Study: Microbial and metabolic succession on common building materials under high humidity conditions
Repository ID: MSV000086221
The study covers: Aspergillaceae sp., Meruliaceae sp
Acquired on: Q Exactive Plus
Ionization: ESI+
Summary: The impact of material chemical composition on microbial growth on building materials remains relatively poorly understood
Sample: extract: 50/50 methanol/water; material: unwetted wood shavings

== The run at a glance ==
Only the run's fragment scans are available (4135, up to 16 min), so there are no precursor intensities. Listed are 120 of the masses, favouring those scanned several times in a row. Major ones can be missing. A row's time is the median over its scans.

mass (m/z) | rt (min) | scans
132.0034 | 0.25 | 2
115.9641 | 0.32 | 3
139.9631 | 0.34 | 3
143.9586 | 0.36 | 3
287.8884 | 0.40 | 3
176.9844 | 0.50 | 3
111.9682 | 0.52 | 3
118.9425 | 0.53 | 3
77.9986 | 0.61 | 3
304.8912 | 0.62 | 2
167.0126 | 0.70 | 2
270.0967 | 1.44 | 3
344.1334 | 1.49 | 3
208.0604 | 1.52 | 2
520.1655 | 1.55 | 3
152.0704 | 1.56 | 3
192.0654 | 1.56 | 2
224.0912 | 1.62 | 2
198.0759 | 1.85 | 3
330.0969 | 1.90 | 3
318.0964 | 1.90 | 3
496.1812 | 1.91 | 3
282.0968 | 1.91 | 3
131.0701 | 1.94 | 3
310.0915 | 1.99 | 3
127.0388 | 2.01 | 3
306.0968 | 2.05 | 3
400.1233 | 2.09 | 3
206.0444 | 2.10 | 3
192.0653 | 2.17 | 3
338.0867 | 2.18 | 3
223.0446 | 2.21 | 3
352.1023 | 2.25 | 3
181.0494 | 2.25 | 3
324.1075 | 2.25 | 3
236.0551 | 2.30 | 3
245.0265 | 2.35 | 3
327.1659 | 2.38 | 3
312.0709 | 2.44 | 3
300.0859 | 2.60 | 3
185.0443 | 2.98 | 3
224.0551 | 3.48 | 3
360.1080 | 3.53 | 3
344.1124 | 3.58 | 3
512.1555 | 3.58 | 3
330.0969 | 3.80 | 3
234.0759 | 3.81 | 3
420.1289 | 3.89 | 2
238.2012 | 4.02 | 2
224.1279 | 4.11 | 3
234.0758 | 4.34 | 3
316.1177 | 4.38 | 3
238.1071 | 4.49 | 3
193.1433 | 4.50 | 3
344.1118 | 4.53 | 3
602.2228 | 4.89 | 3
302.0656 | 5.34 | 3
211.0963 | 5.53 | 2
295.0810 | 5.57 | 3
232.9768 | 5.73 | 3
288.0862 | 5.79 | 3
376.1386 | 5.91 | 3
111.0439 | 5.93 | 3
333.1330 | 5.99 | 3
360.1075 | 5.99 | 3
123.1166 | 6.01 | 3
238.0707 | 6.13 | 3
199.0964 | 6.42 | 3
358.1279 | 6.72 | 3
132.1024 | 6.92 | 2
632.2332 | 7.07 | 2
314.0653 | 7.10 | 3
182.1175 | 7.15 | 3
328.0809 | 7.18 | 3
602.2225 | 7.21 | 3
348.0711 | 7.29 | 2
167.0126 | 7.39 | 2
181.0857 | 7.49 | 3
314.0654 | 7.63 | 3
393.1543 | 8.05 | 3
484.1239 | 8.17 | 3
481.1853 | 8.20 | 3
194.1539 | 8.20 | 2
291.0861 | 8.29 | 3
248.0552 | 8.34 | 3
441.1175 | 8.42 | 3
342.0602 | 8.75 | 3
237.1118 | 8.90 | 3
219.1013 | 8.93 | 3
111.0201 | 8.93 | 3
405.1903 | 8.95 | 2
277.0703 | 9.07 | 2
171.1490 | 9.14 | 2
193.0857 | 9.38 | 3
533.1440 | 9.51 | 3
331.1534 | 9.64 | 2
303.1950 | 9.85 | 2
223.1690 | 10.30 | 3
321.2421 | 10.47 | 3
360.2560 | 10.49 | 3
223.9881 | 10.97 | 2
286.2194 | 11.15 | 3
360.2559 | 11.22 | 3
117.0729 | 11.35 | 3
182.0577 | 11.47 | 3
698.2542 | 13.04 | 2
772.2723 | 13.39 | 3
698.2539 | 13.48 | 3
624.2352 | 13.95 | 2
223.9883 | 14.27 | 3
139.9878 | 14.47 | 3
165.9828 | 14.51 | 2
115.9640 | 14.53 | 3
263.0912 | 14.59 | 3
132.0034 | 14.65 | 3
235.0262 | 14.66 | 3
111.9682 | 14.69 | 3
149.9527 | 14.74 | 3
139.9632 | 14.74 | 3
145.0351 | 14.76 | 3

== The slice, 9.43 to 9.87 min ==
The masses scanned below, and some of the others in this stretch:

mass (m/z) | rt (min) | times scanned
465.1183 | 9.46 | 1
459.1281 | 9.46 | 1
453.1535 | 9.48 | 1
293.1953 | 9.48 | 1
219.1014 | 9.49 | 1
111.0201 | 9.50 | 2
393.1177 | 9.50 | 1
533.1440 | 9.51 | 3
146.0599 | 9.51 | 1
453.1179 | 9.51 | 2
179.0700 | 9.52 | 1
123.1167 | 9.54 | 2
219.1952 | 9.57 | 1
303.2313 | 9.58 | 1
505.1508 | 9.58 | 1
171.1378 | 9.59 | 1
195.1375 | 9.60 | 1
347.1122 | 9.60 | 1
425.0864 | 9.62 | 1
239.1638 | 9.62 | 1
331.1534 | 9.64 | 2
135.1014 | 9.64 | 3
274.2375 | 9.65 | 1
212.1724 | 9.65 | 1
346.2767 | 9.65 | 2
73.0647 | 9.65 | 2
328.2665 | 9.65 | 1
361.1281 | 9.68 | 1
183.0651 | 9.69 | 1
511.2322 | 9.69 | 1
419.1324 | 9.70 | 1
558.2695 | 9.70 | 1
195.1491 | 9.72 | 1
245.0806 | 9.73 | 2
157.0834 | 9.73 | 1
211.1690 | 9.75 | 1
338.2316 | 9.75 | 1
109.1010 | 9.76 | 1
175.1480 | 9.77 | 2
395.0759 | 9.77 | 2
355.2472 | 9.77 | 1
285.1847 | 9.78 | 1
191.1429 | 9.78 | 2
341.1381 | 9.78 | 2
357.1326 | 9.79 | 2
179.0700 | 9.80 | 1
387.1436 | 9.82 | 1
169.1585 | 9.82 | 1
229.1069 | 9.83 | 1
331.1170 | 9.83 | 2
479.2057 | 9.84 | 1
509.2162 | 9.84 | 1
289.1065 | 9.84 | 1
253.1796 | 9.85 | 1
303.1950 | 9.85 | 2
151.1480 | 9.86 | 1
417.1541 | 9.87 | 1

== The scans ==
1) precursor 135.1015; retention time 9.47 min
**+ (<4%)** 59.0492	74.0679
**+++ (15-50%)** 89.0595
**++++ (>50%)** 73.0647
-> Likely 2-(2-Ethoxyethoxy)ethanol, CCOCCOCCO (C6H14O3, [M+H]+). (p = 0.80).
Ranked candidates for C6H14O3 [M+H]+: 2-(2-Ethoxyethoxy)ethanol, CCOCCOCCO: 0.80; none of these: 0.20
Peak formulas, by exact mass: m/z 89.0595 C4H9O2+ (C2H6O lost); m/z 73.0647 C4H9O+ from *CCOCC

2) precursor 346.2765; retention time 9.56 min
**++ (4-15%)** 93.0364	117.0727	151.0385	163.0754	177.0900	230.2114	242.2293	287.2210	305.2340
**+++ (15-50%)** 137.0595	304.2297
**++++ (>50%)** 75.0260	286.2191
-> Mass differences fit C3H6 to 304.2297. Candidate ion formulas, none certain: C19H40NO2S+, score 0.12. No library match.

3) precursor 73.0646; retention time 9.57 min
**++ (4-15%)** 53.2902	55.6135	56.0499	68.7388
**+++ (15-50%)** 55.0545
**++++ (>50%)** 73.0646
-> C4H9O+; most likely C4H8O as [M+H]+. No structure assigned.

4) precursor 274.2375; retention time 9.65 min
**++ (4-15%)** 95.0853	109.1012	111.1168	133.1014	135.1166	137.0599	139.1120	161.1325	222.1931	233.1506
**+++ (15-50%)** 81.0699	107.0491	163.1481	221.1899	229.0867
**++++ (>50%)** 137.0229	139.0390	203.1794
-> C15H32NO3+; most likely C15H28O3 as [M+NH4]+. No structure assigned. (p = 0.75).
Peak formulas, by exact mass: m/z 221.1899 C15H25O+ (2 H2O + NH3 lost); m/z 203.1794 C15H23+; m/z 163.1481 C12H19+; m/z 161.1325 C12H17+; m/z 139.1120 C9H15O+; m/z 135.1166 C10H15+; m/z 133.1014 C10H13+; m/z 111.1168 C8H15+; m/z 109.1012 C8H13+; m/z 107.0491 C7H7O+; m/z 95.0853 C7H11+; m/z 81.0699 C6H9+

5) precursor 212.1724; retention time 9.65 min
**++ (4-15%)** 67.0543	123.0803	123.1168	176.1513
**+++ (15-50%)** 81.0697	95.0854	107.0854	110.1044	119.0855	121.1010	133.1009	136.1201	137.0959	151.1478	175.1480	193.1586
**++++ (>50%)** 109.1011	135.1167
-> C13H23O2+; most likely C13H22O2 as [M+H]+. No structure assigned. The selected precursor is its M+1 isotope peak. (p = 0.78)

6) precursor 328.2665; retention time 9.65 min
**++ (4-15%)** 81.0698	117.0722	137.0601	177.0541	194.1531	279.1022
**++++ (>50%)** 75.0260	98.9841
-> Low-mass fragments fit 81.0698 C6H9+. Formula: undetermined. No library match.

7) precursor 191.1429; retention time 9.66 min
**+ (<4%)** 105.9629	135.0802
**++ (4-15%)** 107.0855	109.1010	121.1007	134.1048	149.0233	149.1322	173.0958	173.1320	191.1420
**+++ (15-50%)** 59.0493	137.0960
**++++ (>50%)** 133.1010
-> Composition C13H19O+; not identified further. (p = 1.00).
Peak formulas, by exact mass: m/z 191.1420 precursor; m/z 173.1320 C13H17+ (H2O lost); m/z 149.1322 C11H17+ (C2H2O lost); m/z 137.0960 C9H13O+ (C4H6 lost); m/z 133.1010 C10H13+ (C3H6O lost); m/z 121.1007 C9H13+ (C4H6O lost); m/z 109.1010 C8H13+ (C5H6O lost); m/z 107.0855 C8H11+ (C5H8O lost); m/z 59.0493 C3H7O+

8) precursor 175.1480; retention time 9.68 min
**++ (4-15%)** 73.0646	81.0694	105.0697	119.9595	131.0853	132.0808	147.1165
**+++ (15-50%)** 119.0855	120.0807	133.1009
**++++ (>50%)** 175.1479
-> Mass differences fit C2H4 to 147.1165, C3H6 to 133.1009, C4H8 to 119.0855. Low-mass fragments fit 147.1165 C11H15+, 133.1009 C10H13+, 131.0853 C10H11+, 119.0855 C9H11+, 105.0697 C8H9+, 81.0694 C6H9+. Formula: undetermined. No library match.

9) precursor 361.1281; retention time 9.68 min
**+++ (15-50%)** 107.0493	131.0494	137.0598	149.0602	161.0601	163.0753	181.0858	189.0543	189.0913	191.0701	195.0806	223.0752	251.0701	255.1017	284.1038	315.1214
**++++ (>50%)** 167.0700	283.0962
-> C19H21O7+; most likely C19H20O7 as [M+H]+. No structure assigned. (p = 0.79).
Peak formulas, by exact mass: m/z 315.1214 C18H19O5+ (CH2O2 lost); m/z 284.1038 C17H16O4+•; m/z 283.0962 C17H15O4+ (C2H6O3 lost); m/z 255.1017 C16H15O3+; m/z 251.0701 C16H11O3+; m/z 223.0752 C15H11O2+; m/z 195.0806 C14H11O+; m/z 191.0701 C11H11O3+; m/z 189.0913 C12H13O2+; m/z 189.0543 C11H9O3+; m/z 181.0858 C10H13O3+; m/z 167.0700 C9H11O3+; m/z 163.0753 C10H11O2+; m/z 161.0601 C10H9O2+; m/z 149.0602 C9H9O2+; m/z 137.0598 C8H9O2+; m/z 131.0494 C9H7O+; m/z 107.0493 C7H7O+

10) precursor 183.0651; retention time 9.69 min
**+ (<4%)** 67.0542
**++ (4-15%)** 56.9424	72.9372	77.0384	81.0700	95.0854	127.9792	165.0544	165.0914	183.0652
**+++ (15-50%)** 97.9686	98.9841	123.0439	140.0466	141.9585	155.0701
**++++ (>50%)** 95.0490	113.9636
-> C9H11O4+; most likely C9H10O4 as [M+H]+. No structure assigned. Some main peaks are unassigned, so the spectrum may be mixed.

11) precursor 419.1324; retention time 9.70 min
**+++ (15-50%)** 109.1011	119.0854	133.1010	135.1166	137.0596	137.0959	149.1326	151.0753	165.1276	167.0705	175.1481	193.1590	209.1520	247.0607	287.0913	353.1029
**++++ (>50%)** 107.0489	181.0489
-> Tentative composition C21H23O9+. (p = 0.80).
Peak formulas, by exact mass: m/z 353.1029 C20H17O6+; m/z 287.0913 C16H15O5+; m/z 247.0607 C13H11O5+; m/z 181.0489 C9H9O4+; m/z 175.1481 C13H19+; m/z 167.0705 C9H11O3+; m/z 165.1276 C11H17O+; m/z 151.0753 C9H11O2+; m/z 149.1326 C11H17+; m/z 137.0959 C9H13O+; m/z 137.0596 C8H9O2+; m/z 135.1166 C10H15+; m/z 133.1010 C10H13+; m/z 119.0854 C9H11+; m/z 109.1011 C8H13+; m/z 107.0489 C7H7O+

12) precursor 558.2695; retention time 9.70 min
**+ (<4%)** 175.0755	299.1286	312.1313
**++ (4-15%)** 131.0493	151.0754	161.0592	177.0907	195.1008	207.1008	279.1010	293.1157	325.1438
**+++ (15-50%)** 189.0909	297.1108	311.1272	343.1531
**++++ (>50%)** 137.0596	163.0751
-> Tentatively COc1cc(CC(CO)Oc2ccc(C3Oc4c(OC)cc(CCCO)cc4C3CO)cc2OC)ccc1O or a related isomer (C30H36O9, [M+NH4]+). (p = 0.52).
Ranked candidates for C30H36O9 [M+NH4]+: COc1cc(CC(CO)Oc2ccc(C3Oc4c(OC)cc(CCCO)cc4C3CO)cc2OC)ccc1O: 0.35; COc1cc(CC(CO)C(CO)Cc2cc(OC)c3c(c2)C(CO)C(c2ccc(O)c(OC)c2)O3)ccc1O: 0.05; none of these: 0.60
Peak formulas, by exact mass: m/z 343.1531 C20H23O5+; m/z 325.1438 C20H21O4+; m/z 311.1272 C19H19O4+; m/z 297.1108 C18H17O4+; m/z 293.1157 C19H17O3+; m/z 279.1010 C18H15O3+; m/z 207.1008 C12H15O3+; m/z 195.1008 C11H15O3+; m/z 189.0909 C12H13O2+; m/z 177.0907 C11H13O2+; m/z 163.0751 C10H11O2+; m/z 161.0592 C10H9O2+; m/z 151.0754 C9H11O2+; m/z 137.0596 C8H9O2+; m/z 131.0493 C9H7O+

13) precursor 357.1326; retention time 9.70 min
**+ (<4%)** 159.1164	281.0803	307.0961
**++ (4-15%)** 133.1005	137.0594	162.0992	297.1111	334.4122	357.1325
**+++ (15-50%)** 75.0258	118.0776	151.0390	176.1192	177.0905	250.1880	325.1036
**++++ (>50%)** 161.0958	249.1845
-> Tentative composition C20H21O6+. (p = 0.84).
Ranked candidates for C20H20O6 [M+H]+: Conidendrin, COc1cc(C2c3cc(O)c(OC)cc3CC3C(=O)OCC32)ccc1O: 0.12; Pluviatilol, COc1cc(C2OCC3C(c4ccc5c(c4)OCO5)OCC23)ccc1O: 0.06; none of these: 0.82
Peak formulas, by exact mass: m/z 357.1325 precursor; m/z 297.1111 C18H17O4+ (C2H4O2 lost); m/z 177.0905 C11H13O2+; m/z 176.1192 C12H16O+•; m/z 161.0958 C11H13O+; m/z 151.0390 C8H7O3+; m/z 137.0594 C8H9O2+; m/z 133.1005 C10H13+; m/z 118.0776 C9H10+•

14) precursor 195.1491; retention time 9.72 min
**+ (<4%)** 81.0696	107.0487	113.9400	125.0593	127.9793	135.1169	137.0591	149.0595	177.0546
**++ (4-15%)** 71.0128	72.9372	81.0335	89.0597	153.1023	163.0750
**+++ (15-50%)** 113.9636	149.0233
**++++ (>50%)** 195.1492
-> Tentative composition C11H19N2O+. The call may need more than this one scan.

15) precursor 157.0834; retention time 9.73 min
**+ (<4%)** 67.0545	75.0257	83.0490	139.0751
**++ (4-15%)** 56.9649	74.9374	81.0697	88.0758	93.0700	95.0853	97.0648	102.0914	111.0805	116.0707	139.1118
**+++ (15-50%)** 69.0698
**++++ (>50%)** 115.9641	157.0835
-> Tentative composition C6H14NaO3+. This ion alone may not settle the call.

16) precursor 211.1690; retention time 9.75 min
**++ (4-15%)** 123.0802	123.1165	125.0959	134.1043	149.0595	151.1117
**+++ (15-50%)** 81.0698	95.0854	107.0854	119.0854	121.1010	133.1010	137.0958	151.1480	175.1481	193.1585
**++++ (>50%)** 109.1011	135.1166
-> Composition C13H23O2+; not identified further. (p = 1.00).
Peak formulas, by exact mass: m/z 193.1585 C13H21O+ (H2O lost); m/z 175.1481 C13H19+ (2 H2O lost); m/z 151.1480 C11H19+ (C2H4O2 lost); m/z 151.1117 C10H15O+ (C3H8O lost); m/z 137.0958 C9H13O+ (C4H10O lost); m/z 135.1166 C10H15+ (C3H8O2 lost); m/z 133.1010 C10H13+; m/z 125.0959 C8H13O+ (C5H10O lost); m/z 123.1165 C9H15+ (C4H8O2 lost); m/z 123.0802 C8H11O+ (C5H12O lost); m/z 121.1010 C9H13+ (C4H10O2 lost); m/z 109.1011 C8H13+; m/z 107.0854 C8H11+; m/z 95.0854 C7H11+; m/z 81.0698 C6H9+

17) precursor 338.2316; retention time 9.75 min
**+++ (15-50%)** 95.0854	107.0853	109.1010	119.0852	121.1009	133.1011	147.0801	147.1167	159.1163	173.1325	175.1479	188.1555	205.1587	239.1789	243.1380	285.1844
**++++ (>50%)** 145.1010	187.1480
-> C19H32NO4+; most likely C19H28O4 as [M+NH4]+. No structure assigned. (p = 0.98).
Peak formulas, by exact mass: m/z 285.1844 C19H25O2+ (2 H2O + NH3 lost); m/z 243.1380 C16H19O2+; m/z 239.1789 C18H23+; m/z 205.1587 C14H21O+; m/z 188.1555 C14H20+•; m/z 187.1480 C14H19+; m/z 175.1479 C13H19+; m/z 173.1325 C13H17+; m/z 159.1163 C12H15+; m/z 147.1167 C11H15+; m/z 147.0801 C10H11O+; m/z 145.1010 C11H13+; m/z 133.1011 C10H13+; m/z 121.1009 C9H13+; m/z 119.0852 C9H11+; m/z 109.1010 C8H13+; m/z 107.0853 C8H11+; m/z 95.0854 C7H11+

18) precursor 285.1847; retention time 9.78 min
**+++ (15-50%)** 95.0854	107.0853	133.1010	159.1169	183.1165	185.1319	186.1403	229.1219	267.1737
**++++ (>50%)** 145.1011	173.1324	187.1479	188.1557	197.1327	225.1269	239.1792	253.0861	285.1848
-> Comes out with scan 17, and together they fit one molecule, C19H28O4, as [M+NH4]+ there and [M+H-2H2O]+ here. That would make the ion C19H25O2+.
Peak formulas, by exact mass: m/z 285.1848 precursor; m/z 267.1737 C19H23O+ (H2O lost); m/z 239.1792 C18H23+ (CH2O2 lost); m/z 229.1219 C15H17O2+ (C4H8 lost); m/z 225.1269 C16H17O+ (C3H8O lost); m/z 197.1327 C15H17+ (C4H8O2 lost); m/z 188.1557 C14H20+•; m/z 187.1479 C14H19+ (C5H6O2 lost); m/z 186.1403 C14H18+•; m/z 185.1319 C14H17+; m/z 183.1165 C14H15+; m/z 173.1324 C13H17+; m/z 159.1169 C12H15+; m/z 145.1011 C11H13+; m/z 133.1010 C10H13+; m/z 107.0853 C8H11+; m/z 95.0854 C7H11+

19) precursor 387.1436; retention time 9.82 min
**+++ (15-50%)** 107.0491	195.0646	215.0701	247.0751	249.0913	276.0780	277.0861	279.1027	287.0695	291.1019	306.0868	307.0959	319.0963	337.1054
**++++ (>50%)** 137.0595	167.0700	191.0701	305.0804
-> Composition C21H23O7+; not identified further. (p = 1.00).
Peak formulas, by exact mass: m/z 337.1054 C20H17O5+; m/z 319.0963 C20H15O4+; m/z 307.0959 C19H15O4+; m/z 305.0804 C19H13O4+; m/z 291.1019 C19H15O3+; m/z 287.0695 C19H11O3+; m/z 277.0861 C18H13O3+; m/z 276.0780 C18H12O3+•; m/z 249.0913 C17H13O2+; m/z 215.0701 C13H11O3+; m/z 195.0646 C10H11O4+; m/z 191.0701 C11H11O3+; m/z 167.0700 C9H11O3+; m/z 137.0595 C8H9O2+; m/z 107.0491 C7H7O+

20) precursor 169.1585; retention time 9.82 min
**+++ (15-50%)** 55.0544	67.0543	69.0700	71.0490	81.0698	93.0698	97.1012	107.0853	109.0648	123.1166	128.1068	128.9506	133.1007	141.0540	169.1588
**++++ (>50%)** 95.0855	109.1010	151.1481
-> Composition C11H21O+; not identified further. (p = 1.00).
Peak formulas, by exact mass: m/z 169.1588 precursor; m/z 151.1481 C11H19+ (H2O lost); m/z 123.1166 C9H15+ (C2H6O lost); m/z 109.1010 C8H13+ (C3H8O lost); m/z 107.0853 C8H11+; m/z 97.1012 C7H13+ (C4H8O lost); m/z 95.0855 C7H11+ (C4H10O lost); m/z 81.0698 C6H9+ (C5H12O lost); m/z 71.0490 C4H7O+ (C7H14 lost); m/z 69.0700 C5H9+; m/z 67.0543 C5H7+; m/z 55.0544 C4H7+

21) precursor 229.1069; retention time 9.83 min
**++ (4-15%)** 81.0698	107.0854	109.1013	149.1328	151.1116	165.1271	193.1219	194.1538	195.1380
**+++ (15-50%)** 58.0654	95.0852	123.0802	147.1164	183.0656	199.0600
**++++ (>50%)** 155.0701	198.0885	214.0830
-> C11H17O5+; most likely C11H16O5 as [M+H]+. No structure assigned. (p = 0.97).
Ranked candidates for C11H16O5 [M+H]+: 1,2,3,4,5-Pentamethoxybenzene, COc1cc(OC)c(OC)c(OC)c1OC: 0.31; none of these: 0.69
Peak formulas, by exact mass: m/z 214.0830 C10H14O5+•; m/z 199.0600 C9H11O5+ (C2H6 lost); m/z 198.0885 C10H14O4+•; m/z 183.0656 C9H11O4+ (C2H6O lost); m/z 155.0701 C8H11O3+ (C3H6O2 lost); m/z 151.1116 C10H15O+ (CH2O4 lost); m/z 123.0802 C8H11O+; m/z 109.1013 C8H13+; m/z 107.0854 C8H11+; m/z 95.0852 C7H11+; m/z 81.0698 C6H9+

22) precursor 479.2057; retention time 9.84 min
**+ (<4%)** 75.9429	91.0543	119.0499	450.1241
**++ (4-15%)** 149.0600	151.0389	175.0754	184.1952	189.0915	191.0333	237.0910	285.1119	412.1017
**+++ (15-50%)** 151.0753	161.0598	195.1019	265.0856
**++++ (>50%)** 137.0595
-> Tentative composition C28H31O7+. (p = 0.81).
Peak formulas, by exact mass: m/z 285.1119 C17H17O4+; m/z 265.0856 C17H13O3+; m/z 237.0910 C16H13O2+; m/z 195.1019 C11H15O3+; m/z 191.0333 C10H7O4+; m/z 189.0915 C12H13O2+; m/z 175.0754 C11H11O2+; m/z 161.0598 C10H9O2+; m/z 151.0753 C9H11O2+; m/z 151.0389 C8H7O3+; m/z 149.0600 C9H9O2+; m/z 137.0595 C8H9O2+

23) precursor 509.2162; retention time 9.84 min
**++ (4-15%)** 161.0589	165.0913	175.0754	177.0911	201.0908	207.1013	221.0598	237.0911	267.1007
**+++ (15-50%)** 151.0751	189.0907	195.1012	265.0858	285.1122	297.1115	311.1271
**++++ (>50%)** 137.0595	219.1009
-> C29H33O8+; most likely C29H32O8 as [M+H]+. No structure assigned. (p = 0.82).
Peak formulas, by exact mass: m/z 311.1271 C19H19O4+; m/z 297.1115 C18H17O4+; m/z 285.1122 C17H17O4+; m/z 267.1007 C17H15O3+; m/z 265.0858 C17H13O3+; m/z 237.0911 C16H13O2+; m/z 221.0598 C15H9O2+; m/z 219.1009 C13H15O3+; m/z 207.1013 C12H15O3+; m/z 201.0908 C13H13O2+; m/z 195.1012 C11H15O3+; m/z 189.0907 C12H13O2+; m/z 177.0911 C11H13O2+; m/z 175.0754 C11H11O2+; m/z 165.0913 C10H13O2+; m/z 161.0589 C10H9O2+; m/z 151.0751 C9H11O2+; m/z 137.0595 C8H9O2+

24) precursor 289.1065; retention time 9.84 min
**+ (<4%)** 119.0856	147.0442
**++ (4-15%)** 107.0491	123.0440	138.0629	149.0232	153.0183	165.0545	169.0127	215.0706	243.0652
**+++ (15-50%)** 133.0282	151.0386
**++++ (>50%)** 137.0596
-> C16H17O5+; most likely C16H16O5 as [M+H]+. No structure assigned. (p = 0.95). Class: Stilbenes.
Ranked candidates for C16H16O5 [M+H]+: 1,2-bis(4-hydroxy-3-methoxyphenyl)ethanone, COc1cc(CC(=O)c2ccc(O)c(OC)c2)ccc1O: 0.15; COc1ccc(C(=O)Cc2ccc(O)c(OC)c2)c(O)c1: 0.03; none of these: 0.82
Peak formulas, by exact mass: m/z 243.0652 C14H11O4+ (C2H6O lost); m/z 215.0706 C13H11O3+ (C3H6O2 lost); m/z 169.0127 C7H5O5+; m/z 165.0545 C9H9O3+; m/z 153.0183 C7H5O4+; m/z 151.0386 C8H7O3+; m/z 149.0232 C8H5O3+; m/z 137.0596 C8H9O2+; m/z 133.0282 C8H5O2+; m/z 123.0440 C7H7O2+; m/z 107.0491 C7H7O+

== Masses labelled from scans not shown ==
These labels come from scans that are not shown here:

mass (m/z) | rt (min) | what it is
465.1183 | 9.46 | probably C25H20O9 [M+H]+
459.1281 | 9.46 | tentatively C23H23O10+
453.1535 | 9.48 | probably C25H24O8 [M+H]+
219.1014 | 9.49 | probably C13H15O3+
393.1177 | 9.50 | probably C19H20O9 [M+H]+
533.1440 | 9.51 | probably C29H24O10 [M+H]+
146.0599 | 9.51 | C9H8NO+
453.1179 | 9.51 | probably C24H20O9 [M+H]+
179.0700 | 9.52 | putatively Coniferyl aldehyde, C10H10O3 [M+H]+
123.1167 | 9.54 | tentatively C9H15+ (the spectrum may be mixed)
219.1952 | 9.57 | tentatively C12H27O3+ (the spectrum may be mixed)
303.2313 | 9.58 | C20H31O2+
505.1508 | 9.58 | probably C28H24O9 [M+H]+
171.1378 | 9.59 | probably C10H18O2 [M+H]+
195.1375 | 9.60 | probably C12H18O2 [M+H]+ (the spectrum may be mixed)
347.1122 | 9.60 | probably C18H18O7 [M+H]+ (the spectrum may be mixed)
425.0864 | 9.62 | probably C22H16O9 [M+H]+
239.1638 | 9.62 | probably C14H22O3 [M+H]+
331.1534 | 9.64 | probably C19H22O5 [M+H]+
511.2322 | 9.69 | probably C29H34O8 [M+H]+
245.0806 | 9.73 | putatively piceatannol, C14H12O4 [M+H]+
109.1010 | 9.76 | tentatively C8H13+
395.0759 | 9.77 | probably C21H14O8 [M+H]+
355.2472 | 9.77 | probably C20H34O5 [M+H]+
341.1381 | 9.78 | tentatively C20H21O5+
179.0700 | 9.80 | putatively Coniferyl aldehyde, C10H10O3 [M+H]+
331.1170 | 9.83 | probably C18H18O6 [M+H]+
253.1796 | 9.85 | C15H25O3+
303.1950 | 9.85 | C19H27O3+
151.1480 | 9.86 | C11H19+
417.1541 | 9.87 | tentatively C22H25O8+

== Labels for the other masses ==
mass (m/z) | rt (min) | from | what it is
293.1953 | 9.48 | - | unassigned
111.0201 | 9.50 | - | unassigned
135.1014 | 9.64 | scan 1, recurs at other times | likely 2-(2-Ethoxyethoxy)ethanol, C6H14O3 [M+H]+, usually a lab contaminant (perhaps background, or a peak's tail)
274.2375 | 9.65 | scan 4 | probably C15H28O3 [M+NH4]+
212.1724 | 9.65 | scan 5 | perhaps an isotope peak of C13H23O2+
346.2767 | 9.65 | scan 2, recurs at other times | unassigned (perhaps background, or a peak's tail)
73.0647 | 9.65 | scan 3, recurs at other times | probably C4H8O [M+H]+ (perhaps background, or a peak's tail)
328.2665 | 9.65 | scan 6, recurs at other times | unassigned (perhaps background, or a peak's tail)
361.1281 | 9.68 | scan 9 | probably C19H20O7 [M+H]+
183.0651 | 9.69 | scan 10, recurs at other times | probably C9H10O4 [M+H]+ (the spectrum may be mixed) (perhaps background, or a peak's tail)
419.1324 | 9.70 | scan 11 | tentatively C21H23O9+
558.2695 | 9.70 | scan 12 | tentatively COc1cc(CC(CO)Oc2ccc(C3Oc4c(OC)cc(CCCO)cc4C3CO)cc2OC)ccc1O or an isomer, C30H36O9 [M+NH4]+
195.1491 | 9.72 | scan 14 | tentatively C11H19N2O+
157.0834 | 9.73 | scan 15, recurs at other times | tentatively C6H14NaO3+ (perhaps background, or a peak's tail)
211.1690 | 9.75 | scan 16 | C13H23O2+
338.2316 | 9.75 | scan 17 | probably C19H28O4 [M+NH4]+
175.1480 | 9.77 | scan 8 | unassigned
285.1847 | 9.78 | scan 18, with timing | probably [M+H-2H2O]+ of the molecule that gives 338.2316 (C19H28O4)
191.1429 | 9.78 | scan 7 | C13H19O+
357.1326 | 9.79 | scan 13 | tentatively C20H21O6+
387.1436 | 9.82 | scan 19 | C21H23O7+
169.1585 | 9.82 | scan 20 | C11H21O+
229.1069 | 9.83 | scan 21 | probably C11H16O5 [M+H]+
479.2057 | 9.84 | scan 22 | tentatively C28H31O7+
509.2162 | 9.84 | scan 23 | probably C29H32O8 [M+H]+
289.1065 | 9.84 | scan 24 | probably C16H16O5 [M+H]+

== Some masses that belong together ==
- At 9.75 min, 2 masses probably come from one molecule, C19H28O4: 338.2316 [M+NH4]+ and 285.1847 [M+H-2H2O]+.